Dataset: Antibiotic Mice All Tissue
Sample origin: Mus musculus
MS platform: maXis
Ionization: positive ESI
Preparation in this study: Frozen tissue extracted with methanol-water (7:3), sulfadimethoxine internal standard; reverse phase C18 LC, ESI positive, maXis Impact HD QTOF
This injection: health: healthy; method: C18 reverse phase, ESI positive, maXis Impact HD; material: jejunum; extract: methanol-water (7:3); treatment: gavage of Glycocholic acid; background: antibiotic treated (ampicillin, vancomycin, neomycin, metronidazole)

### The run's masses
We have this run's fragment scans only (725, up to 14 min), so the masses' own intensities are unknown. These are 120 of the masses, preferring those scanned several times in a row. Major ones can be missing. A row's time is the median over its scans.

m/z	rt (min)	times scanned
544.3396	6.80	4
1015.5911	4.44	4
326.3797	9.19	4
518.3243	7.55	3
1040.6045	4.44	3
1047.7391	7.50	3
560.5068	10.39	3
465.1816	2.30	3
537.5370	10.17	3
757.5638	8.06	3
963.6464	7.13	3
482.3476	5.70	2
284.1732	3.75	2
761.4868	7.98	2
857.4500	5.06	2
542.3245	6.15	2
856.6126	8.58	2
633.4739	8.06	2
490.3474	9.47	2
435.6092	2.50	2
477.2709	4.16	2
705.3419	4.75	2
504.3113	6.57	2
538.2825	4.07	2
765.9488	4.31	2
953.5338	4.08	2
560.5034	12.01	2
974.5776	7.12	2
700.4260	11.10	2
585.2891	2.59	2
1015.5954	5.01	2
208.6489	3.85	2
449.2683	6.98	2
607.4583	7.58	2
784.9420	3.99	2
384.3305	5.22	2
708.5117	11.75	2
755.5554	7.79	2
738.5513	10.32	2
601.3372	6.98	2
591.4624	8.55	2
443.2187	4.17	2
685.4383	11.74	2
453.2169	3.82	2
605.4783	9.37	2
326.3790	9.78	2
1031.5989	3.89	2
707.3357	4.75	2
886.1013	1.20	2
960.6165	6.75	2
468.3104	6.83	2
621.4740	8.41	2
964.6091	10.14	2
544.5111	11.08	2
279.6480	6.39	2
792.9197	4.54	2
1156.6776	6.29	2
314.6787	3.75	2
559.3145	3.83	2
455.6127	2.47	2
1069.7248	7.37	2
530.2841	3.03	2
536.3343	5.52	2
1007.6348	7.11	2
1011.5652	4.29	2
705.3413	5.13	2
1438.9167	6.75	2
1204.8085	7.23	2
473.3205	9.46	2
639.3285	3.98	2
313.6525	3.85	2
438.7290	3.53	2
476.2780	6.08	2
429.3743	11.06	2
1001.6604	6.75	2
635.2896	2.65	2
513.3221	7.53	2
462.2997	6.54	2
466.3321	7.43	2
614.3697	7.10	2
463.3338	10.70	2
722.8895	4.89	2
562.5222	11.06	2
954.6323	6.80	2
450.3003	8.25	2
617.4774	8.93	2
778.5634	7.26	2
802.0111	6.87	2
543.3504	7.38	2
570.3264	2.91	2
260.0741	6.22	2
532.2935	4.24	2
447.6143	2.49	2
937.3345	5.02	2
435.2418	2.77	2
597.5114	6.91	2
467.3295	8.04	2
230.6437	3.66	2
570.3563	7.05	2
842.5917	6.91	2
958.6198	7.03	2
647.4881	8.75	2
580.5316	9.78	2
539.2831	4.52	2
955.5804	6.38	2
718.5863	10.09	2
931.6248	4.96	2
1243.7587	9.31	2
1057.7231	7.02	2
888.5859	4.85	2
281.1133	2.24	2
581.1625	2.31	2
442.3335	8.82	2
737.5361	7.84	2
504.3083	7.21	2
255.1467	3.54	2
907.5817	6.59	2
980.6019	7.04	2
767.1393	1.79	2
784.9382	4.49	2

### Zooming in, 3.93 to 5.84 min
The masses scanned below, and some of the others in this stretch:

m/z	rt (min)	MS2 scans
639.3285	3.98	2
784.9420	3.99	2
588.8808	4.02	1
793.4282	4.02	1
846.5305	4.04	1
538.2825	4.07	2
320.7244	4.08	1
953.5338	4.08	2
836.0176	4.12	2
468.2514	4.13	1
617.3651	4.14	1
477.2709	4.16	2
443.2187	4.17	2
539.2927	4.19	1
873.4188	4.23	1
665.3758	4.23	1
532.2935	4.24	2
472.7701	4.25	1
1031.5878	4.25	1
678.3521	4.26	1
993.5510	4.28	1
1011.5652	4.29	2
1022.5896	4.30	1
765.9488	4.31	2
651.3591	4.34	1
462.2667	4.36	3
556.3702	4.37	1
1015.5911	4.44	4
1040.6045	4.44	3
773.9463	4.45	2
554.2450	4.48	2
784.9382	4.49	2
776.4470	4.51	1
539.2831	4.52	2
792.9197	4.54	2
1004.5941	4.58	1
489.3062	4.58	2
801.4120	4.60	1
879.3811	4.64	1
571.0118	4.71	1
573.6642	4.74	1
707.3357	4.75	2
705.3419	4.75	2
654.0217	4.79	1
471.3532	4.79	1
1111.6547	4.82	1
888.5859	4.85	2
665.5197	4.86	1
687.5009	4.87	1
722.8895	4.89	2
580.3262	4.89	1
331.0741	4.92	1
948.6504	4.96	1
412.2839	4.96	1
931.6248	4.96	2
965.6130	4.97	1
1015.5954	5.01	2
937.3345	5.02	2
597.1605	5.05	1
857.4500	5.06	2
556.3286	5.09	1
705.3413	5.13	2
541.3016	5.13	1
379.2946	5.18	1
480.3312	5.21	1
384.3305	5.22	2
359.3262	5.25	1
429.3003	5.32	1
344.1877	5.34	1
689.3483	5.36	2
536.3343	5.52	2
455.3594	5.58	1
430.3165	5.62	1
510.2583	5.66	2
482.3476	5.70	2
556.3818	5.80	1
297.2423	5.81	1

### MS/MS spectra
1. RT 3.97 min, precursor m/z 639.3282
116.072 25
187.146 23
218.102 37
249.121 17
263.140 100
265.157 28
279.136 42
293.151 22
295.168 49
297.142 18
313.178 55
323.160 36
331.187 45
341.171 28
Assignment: Best ion formula, uncertain: C30H47N4O11+. This scan alone may not settle the call.
Fragment ions:
293.151 C15H21N2O4+
279.136 C14H19N2O4+
263.140 C14H19N2O3+
249.121 C8H17N4O5+
218.102 C9H16NO5+
187.146 C9H19N2O2+
116.072 C5H10NO2+
Chance of each structure for C30H46N4O11 [M+H]+:
CC(C)CC(NC(=O)C(NCC(=O)C(O)C(O)C(O)CO)C(C)O)C(=O)NC(Cc1ccccc1)C(=O)N1CCCC1C(=O)O (in silico), p=7%
CCC(C)C(NC(=O)C(NCC(=O)C(O)C(O)C(O)CO)C(C)O)C(=O)NC(Cc1ccccc1)C(=O)N1CCCC1C(=O)O (in silico), p=4%
something else, p=89%

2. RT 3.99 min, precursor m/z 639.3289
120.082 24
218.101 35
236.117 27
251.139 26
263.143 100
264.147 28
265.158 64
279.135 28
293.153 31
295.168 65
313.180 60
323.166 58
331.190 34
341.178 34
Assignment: Best ion formula, uncertain: C30H47N4O11+. This scan alone may not settle the call.
Fragment ions:
323.166 C21H23O3+
279.135 C14H19N2O4+
251.139 C13H19N2O3+
120.082 C8H10N+
Chance of each structure for C30H46N4O11 [M+H]+:
CC(C)CC(NC(=O)C(NCC(=O)C(O)C(O)C(O)CO)C(C)O)C(=O)NC(Cc1ccccc1)C(=O)N1CCCC1C(=O)O (in silico), p=7%
CCC(C)C(NC(=O)C(NCC(=O)C(O)C(O)C(O)CO)C(C)O)C(=O)NC(Cc1ccccc1)C(=O)N1CCCC1C(=O)O (in silico), p=4%
something else, p=89%

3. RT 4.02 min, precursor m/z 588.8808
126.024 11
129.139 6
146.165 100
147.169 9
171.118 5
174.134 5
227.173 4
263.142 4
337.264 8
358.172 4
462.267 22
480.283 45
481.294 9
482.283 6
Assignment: Low-mass fragments fit 146.165 C7H20N3+, 129.139 C7H17N2+.

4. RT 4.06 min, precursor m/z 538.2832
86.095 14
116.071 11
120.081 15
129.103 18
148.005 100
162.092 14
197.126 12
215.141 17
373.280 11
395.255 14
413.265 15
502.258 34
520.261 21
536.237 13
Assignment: Ion C26H45NNaO7S+, likely [M+Na]+ of C26H45NO7S; structure open. Likely class: Steroids and steroid derivatives.
Fragment ions:
413.265 C24H38NaO4+
373.280 C21H41O3S+
162.092 C10H12NO+
120.081 C8H10N+
116.071 C5H10NO2+
Chance of each structure for C26H45NO7S [M+Na]+:
taurohyocholic acid, CC(CCC(=O)NCCS(=O)(=O)O)C1CCC2C3C(O)C(O)C4CC(O)CCC4(C)C3CCC12C, p=7%
CC(CCC(=O)NCCS(=O)(=O)O)C1CCC2C3(O)CCC4CC(O)CCC4(C)C3CC(O)C12C, p=7%
CC(CCC(=O)NCCS(=O)(=O)O)C1CCC2C3CC(O)C4CC(O)CCC4(C)C3CC(O)C12C, p=5%
Taurocholic acid, CC(CCC(=O)NCCS(=O)(=O)O)C1CCC2C3C(O)CC4CC(O)CCC4(C)C3CC(O)C12C, p=4%
something else, p=77%

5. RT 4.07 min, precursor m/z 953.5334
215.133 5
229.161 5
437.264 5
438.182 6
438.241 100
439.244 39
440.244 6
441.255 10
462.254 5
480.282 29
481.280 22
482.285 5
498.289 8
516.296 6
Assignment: Best ion formula, uncertain: C48H73N8O12+. Another ion of the same compound would help confirm this.
Fragment ions:
229.161 C16H21O+

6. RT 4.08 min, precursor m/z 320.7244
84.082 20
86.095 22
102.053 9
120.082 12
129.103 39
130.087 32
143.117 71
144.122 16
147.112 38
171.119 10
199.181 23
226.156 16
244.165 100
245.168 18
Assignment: Low-mass fragments fit 86.095 C5H12N+, 84.082 C5H10N+. Possible markers: 86.095 (leucine or isoleucine immonium), 84.082 (lysine or pipecolate immonium).

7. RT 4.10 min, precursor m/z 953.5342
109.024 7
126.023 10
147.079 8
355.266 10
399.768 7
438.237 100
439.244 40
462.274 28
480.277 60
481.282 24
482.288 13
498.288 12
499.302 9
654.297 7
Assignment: Best ion formula, uncertain: C48H73N8O12+. Another ion of the same compound would help confirm this.
Fragment ions:
147.079 C5H11N2O3+

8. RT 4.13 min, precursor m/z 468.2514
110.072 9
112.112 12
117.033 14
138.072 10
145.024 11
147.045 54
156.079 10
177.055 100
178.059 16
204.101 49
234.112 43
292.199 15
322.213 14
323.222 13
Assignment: [M+H]+ of C26H33N3O5; a weak lead is COc1cc(C=CC(=O)NCCCCNCCCNC(=O)C=Cc2ccc(O)cc2)ccc1O or something close to it.
Fragment ions:
322.213 C17H28N3O3+
234.112 C13H16NO3+
204.101 C12H14NO2+
177.055 C10H9O3+
147.045 C9H7O2+
145.024 C4H5N2O4+
117.033 C8H5O+
112.112 C7H14N+
110.072 C5H8N3+
Chance of each structure for C26H33N3O5 [M+H]+:
COc1cc(C=CC(=O)NCCCCNCCCNC(=O)C=Cc2ccc(O)cc2)ccc1O, p=30%
COc1cc(C=CC(=O)NCCCNCCCCNC(=O)C=Cc2ccc(O)cc2)ccc1O, p=10%
COc1cc(C=CC(=O)NCCCN(CCCCN)C(=O)C=Cc2ccc(O)cc2)ccc1O, p=10%
COc1cc(C=CC(=O)N(CCCN)CCCCNC(=O)C=Cc2ccc(O)cc2)ccc1O, p=8%
COc1cc(C=CC(=O)N(CCCCN)CCCNC(=O)C=Cc2ccc(O)cc2)ccc1O, p=7%
something else, p=35%

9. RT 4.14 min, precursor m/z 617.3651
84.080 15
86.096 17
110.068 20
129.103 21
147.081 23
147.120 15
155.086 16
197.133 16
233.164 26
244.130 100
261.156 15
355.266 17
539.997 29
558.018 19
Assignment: Low-mass fragments fit 86.096 C5H12N+, 84.080 C5H10N+.

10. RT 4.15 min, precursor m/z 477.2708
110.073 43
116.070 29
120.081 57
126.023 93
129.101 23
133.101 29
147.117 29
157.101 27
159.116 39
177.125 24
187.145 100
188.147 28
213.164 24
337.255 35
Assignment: Ion C24H37N4O6+, likely [M+H]+ of C24H36N4O6; structure open.
Fragment ions:
213.164 C16H21+
187.145 C9H19N2O2+
177.125 C7H17N2O3+
159.116 C12H15+
157.101 C12H13+
147.117 C11H15+
133.101 C10H13+
129.101 C6H13N2O+
120.081 C8H10N+
116.070 C5H10NO2+

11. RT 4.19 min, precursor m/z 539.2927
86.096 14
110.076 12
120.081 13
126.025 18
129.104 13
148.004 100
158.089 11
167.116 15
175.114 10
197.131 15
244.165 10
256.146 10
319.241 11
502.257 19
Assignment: Low-mass fragments fit 86.096 C5H12N+.

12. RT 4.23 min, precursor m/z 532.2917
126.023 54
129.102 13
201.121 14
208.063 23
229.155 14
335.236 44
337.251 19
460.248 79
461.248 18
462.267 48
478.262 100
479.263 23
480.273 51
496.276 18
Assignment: Best ion formula, uncertain: C26H46NO8S+. Likely class: Steroids and steroid derivatives.
Fragment ions:
496.276 C26H42NO6S+ (2 H2O lost)
478.262 C26H40NO5S+ (3 H2O lost)
337.251 C24H33O+
335.236 C24H31O+
126.023 C2H8NO3S+
Chance of each structure for C26H45NO8S [M+H]+:
CC(CCC(=O)NCCS(=O)(=O)O)C1CCC2C3C(O)CC4C(O)C(O)CCC4(C)C3CC(O)C12C, p=20%
CC(CCC(=O)NCCS(=O)(=O)O)C1CCC2(O)C3C(O)CC4CC(O)CC(O)C4(C)C3CCC12C, p=6%
CCC12CCC(O)CC1C(O)C(O)C1C3CCC(C(C)CCC(=O)NCCS(=O)(=O)O)C3C(O)CC12, p=6%
something else, p=68%

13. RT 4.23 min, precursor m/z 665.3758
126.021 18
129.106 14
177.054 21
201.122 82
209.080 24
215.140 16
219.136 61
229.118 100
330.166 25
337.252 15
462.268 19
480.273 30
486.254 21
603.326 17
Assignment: Unknown.

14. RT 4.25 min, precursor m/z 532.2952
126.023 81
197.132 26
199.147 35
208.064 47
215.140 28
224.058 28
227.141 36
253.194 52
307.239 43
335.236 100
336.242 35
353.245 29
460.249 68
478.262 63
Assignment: Ion C26H46NO8S+, likely [M+H]+ of C26H45NO8S; structure open. Likely class: Steroids and steroid derivatives.
Fragment ions:
478.262 C26H40NO5S+ (3 H2O lost)
353.245 C24H33O2+
335.236 C24H31O+
253.194 C19H25+
208.064 C7H14NO4S+
199.147 C15H19+
197.132 C15H17+
126.023 C2H8NO3S+
Chance of each structure for C26H45NO8S [M+H]+:
CC(CC(O)C(=O)NCCS(=O)(=O)O)C1CCC2C3C(O)CC4CC(O)CCC4(C)C3CC(O)C12C, p=45%
CC(CC(O)C(=O)NCCS(=O)(=O)O)C1CC(O)C2C3C(O)CC4CC(O)CCC4(C)C3CCC12C, p=7%
something else, p=48%

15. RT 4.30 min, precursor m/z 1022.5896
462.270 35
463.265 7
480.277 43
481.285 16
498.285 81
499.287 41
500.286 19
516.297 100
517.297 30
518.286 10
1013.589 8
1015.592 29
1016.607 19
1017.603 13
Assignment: Best ion formula, uncertain: C52H80N9O12+. Another ion of the same compound would help confirm this.

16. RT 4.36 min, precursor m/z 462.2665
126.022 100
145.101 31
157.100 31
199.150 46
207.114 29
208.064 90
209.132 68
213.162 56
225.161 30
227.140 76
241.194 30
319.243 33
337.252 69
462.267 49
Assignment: Ion formula C26H40NO4S+; adduct and structure open. May be an in-source fragment.
Fragment ions:
462.267 C26H40NO4S+ precursor
337.252 C24H33O+
241.194 C18H25+
209.132 C16H17+
208.064 C7H14NO4S+
157.100 C12H13+
145.101 C11H13+
126.022 C2H8NO3S+

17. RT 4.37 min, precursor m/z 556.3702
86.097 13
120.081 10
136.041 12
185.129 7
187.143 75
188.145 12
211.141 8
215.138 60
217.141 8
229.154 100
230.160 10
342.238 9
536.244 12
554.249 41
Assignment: Ion C27H50N5O7+, likely [M+H]+ of C27H49N5O7; structure open.
Fragment ions:
229.154 C11H21N2O3+
211.141 C6H19N4O4+
185.129 C9H17N2O2+
136.041 C7H6NO2+
120.081 C8H10N+
86.097 C5H12N+

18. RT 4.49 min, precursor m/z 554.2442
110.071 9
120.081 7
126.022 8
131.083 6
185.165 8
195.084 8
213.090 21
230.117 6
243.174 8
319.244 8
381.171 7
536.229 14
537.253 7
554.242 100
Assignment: Mass differences fit H2O to 536.229.

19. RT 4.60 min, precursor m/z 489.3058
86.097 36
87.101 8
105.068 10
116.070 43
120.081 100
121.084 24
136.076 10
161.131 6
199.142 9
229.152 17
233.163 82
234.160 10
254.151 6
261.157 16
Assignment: Ion C26H41N4O5+, likely [M+H]+ of C26H40N4O5; structure open. Likely class: Polypeptides. This scan alone may not settle the call.
Fragment ions:
261.157 C10H21N4O4+
254.151 C12H20N3O3+
234.160 C13H20N3O+
233.163 C9H21N4O3+
161.131 C7H17N2O2+
136.076 C8H10NO+
120.081 C8H10N+
116.070 C5H10NO2+
105.068 C8H9+
86.097 C5H12N+

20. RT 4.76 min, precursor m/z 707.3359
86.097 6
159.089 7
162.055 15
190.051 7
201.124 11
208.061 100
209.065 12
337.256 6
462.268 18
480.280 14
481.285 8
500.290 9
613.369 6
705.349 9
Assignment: Low-mass fragments fit 86.097 C5H12N+. Tentative formulas, best first: C42H47N2O8+, score 0.43.

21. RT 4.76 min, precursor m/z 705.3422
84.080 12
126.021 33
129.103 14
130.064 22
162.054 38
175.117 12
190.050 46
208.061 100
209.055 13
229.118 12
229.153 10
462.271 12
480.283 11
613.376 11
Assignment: Low-mass fragments fit 84.080 C5H10N+.

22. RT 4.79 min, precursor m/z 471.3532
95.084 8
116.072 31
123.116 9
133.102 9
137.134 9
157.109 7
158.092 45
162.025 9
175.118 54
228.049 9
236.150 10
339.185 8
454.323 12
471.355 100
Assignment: Mass differences fit NH3 to 454.323. Low-mass fragments fit 137.134 C10H17+, 116.072 C5H10NO2+. Tentative formulas, best first: C24H47N4O5+, score 0.35.

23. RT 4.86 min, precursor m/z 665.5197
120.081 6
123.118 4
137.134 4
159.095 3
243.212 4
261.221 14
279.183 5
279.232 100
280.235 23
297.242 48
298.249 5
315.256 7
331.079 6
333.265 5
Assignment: Ion formula C36H73O10+; adduct and structure open. Likely class: Fatty Acyls.
Fragment ions:
333.265 C18H37O5+
315.256 C18H35O4+
297.242 C18H33O3+
279.232 C18H31O2+
279.183 C13H27O6+
261.221 C18H29O+
243.212 C18H27+
137.134 C10H17+
123.118 C9H15+

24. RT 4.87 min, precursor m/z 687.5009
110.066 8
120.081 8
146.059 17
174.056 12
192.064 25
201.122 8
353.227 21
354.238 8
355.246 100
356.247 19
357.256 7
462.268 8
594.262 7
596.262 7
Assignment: Ion formula C36H72NaO10+; adduct and structure open. Another ion of the same compound would help confirm this.

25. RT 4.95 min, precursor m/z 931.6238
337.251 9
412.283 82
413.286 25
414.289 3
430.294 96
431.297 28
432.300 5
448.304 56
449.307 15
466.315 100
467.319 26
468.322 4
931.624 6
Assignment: Ion formula C52H87N2O12+; adduct and structure open. Likely class: Steroids and steroid derivatives.

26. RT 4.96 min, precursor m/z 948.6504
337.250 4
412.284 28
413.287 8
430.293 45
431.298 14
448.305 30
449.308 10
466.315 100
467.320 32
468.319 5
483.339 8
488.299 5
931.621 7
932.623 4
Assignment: [2M+NH4]+ of C26H43NO6, probably glycocholic acid, CC(CCC(=O)NCC(=O)O)C1CCC2C3C(O)CC4CC(O)CCC4(C)C3CC(O)C12C. Likely class: Steroids and steroid derivatives. Another ion of the same compound would help confirm this.
Fragment ions:
931.621 C52H87N2O12+ (NH3 lost)

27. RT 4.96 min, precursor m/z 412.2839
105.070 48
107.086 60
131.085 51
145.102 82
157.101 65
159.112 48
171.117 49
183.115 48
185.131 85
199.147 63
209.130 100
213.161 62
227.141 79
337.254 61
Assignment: Ion formula C26H38NO3+; adduct and structure open. May be an in-source fragment.
Fragment ions:
337.254 C24H33O+ (C2H5NO2 lost)
199.147 C15H19+
185.131 C14H17+
171.117 C13H15+
157.101 C12H13+
145.102 C11H13+
131.085 C10H11+
107.086 C8H11+
105.070 C8H9+

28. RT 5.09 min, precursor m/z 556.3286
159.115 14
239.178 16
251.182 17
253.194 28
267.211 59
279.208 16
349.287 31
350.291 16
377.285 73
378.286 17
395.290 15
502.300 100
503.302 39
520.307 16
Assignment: Ion formula C29H50NO7S+; adduct and structure open.
Fragment ions:
520.307 C29H46NO5S+ (2 H2O lost)
502.300 C29H44NO4S+ (3 H2O lost)
349.287 C26H37+
267.211 C20H27+
253.194 C19H25+
239.178 C18H23+

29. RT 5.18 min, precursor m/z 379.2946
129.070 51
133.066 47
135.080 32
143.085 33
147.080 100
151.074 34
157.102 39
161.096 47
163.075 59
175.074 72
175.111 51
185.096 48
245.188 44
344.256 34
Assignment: Mass differences fit H2O + NH3 to 344.256. Tentative formulas, best first: C22H39N2O3+, score 0.74. The first would be C22H38N2O3 as [M+H]+. Assuming C22H39N2O3+: fragments: 344.256 C22H34NO2+, 185.096 C13H13O+, 175.111 C12H15O+, 175.074 C11H11O2+, 163.075 C10H11O2+, 161.096 C11H13O+, 157.102 C12H13+, 151.074 C9H11O2+, 147.080 C10H11O+, 143.085 C11H11+, 135.080 C9H11O+, 133.066 C9H9O+, 129.070 C10H9+.

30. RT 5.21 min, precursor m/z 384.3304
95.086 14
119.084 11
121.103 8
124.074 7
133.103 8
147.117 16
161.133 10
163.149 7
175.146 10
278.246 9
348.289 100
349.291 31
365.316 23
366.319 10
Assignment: Low-mass fragments fit 163.149 C12H19+, 121.103 C9H13+, 95.086 C7H11+. Tentative formulas, best first: C23H46NOS+, score 0.24.

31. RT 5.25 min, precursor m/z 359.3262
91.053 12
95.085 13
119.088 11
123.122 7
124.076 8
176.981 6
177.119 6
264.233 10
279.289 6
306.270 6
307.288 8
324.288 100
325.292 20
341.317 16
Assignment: Mass differences fit H2O to 341.317, H2O + NH3 to 324.288. Tentative formulas, best first: C20H43N2O3+, score 0.72. The first would be C20H42N2O3 as [M+H]+. Assuming C20H43N2O3+: fragments: 341.317 C20H41N2O2+, 324.288 C20H38NO2+, 264.233 C17H30NO+, 124.076 C7H10NO+, 119.088 C9H11+, 95.085 C7H11+, 91.053 C7H7+.

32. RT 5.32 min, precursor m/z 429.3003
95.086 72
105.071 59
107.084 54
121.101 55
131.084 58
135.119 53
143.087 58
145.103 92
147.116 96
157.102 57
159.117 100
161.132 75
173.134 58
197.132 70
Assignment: Ion formula C27H41O4+; adduct and structure open.
Fragment ions:
197.132 C15H17+
173.134 C13H17+
161.132 C12H17+
159.117 C12H15+
157.102 C12H13+
147.116 C11H15+
145.103 C11H13+
143.087 C11H11+
135.119 C10H15+
121.101 C9H13+
105.071 C8H9+
95.086 C7H11+

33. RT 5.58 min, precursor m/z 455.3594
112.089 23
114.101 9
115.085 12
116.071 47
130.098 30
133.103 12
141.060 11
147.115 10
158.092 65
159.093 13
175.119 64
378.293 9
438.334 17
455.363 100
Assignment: Formula C24H46N4O4 ([M+H]+), rings plus double bonds: 4. No structure assigned.
Fragment ions:
455.363 C24H47N4O4+ precursor
438.334 C24H44N3O4+ (NH3 lost)
175.119 C6H15N4O2+
158.092 C6H12N3O2+
147.115 C6H15N2O2+
133.103 C10H13+
130.098 C5H12N3O+
116.071 C5H10NO2+

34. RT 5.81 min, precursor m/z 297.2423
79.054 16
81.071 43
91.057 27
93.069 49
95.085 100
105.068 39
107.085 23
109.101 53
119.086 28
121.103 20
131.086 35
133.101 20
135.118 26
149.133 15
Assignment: Ion formula C18H33O3+; adduct and structure open.
Fragment ions:
149.133 C11H17+
135.118 C10H15+
133.101 C10H13+
131.086 C10H11+
121.103 C9H13+
119.086 C9H11+
109.101 C8H13+
107.085 C8H11+
95.085 C7H11+
93.069 C7H9+
81.071 C6H9+
79.054 C6H7+

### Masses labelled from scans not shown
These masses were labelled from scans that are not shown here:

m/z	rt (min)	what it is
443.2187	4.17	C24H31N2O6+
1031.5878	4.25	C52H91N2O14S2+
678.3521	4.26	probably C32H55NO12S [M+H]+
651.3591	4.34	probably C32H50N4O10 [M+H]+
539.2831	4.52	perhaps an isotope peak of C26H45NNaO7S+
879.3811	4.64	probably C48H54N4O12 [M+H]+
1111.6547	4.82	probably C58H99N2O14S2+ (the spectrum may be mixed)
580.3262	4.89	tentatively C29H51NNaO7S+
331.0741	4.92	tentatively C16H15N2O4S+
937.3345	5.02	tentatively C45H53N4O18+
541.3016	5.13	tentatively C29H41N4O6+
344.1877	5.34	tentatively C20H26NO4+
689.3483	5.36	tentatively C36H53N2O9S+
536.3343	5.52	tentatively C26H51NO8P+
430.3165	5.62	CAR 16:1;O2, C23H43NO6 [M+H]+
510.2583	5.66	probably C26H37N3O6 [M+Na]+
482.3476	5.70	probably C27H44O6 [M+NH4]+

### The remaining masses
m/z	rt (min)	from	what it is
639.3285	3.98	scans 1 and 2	tentatively C30H47N4O11+
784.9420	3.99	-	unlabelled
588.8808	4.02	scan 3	unlabelled
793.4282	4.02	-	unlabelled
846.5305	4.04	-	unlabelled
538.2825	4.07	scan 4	probably C26H45NO7S [M+Na]+
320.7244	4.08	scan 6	unlabelled
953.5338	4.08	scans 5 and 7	tentatively C48H73N8O12+
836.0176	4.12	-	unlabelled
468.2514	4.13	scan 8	tentatively COc1cc(C=CC(=O)NCCCCNCCCNC(=O)C=Cc2ccc(O)cc2)ccc1O or an isomer, C26H33N3O5 [M+H]+
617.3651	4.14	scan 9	unlabelled
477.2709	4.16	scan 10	probably C24H36N4O6 [M+H]+
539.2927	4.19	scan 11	unlabelled
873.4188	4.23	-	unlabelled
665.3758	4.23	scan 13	unlabelled
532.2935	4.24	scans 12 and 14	probably C26H45NO8S [M+H]+
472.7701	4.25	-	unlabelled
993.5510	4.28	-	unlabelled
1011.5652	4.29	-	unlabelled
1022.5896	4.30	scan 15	tentatively C52H80N9O12+
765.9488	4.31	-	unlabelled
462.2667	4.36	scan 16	probably C26H40NO4S+
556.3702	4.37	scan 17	probably C27H49N5O7 [M+H]+
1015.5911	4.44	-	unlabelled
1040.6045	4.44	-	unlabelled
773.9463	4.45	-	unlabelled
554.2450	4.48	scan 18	unlabelled
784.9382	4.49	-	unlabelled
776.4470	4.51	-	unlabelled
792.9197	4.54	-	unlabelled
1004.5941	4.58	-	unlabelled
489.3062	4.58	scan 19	probably C26H40N4O5 [M+H]+
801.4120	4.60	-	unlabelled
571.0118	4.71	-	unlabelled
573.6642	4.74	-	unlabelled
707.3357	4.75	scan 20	unlabelled
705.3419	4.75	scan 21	unlabelled
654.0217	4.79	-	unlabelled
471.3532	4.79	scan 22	unlabelled
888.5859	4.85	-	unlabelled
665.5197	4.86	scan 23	C36H73O10+
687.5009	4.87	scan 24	probably C36H72NaO10+
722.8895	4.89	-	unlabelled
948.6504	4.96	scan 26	likely glycocholic acid, C26H43NO6 [2M+NH4]+
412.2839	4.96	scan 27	probably C26H38NO3+
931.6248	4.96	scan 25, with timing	probably [2M+H]+ of the molecule that gives 948.6504 (likely glycocholic acid)
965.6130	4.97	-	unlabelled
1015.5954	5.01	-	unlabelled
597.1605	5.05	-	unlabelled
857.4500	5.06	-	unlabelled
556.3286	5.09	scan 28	C29H50NO7S+
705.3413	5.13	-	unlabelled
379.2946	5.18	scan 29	unlabelled
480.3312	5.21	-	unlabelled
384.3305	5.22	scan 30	unlabelled
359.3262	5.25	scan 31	unlabelled
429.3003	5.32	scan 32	C27H41O4+
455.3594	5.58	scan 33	probably C24H46N4O4 [M+H]+
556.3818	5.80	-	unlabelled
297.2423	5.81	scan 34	C18H33O3+

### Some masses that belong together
- At 4.96 min, 2 masses probably come from one molecule, likely glycocholic acid (C26H43NO6): 948.6504 [2M+NH4]+ and 931.6248 [2M+H]+.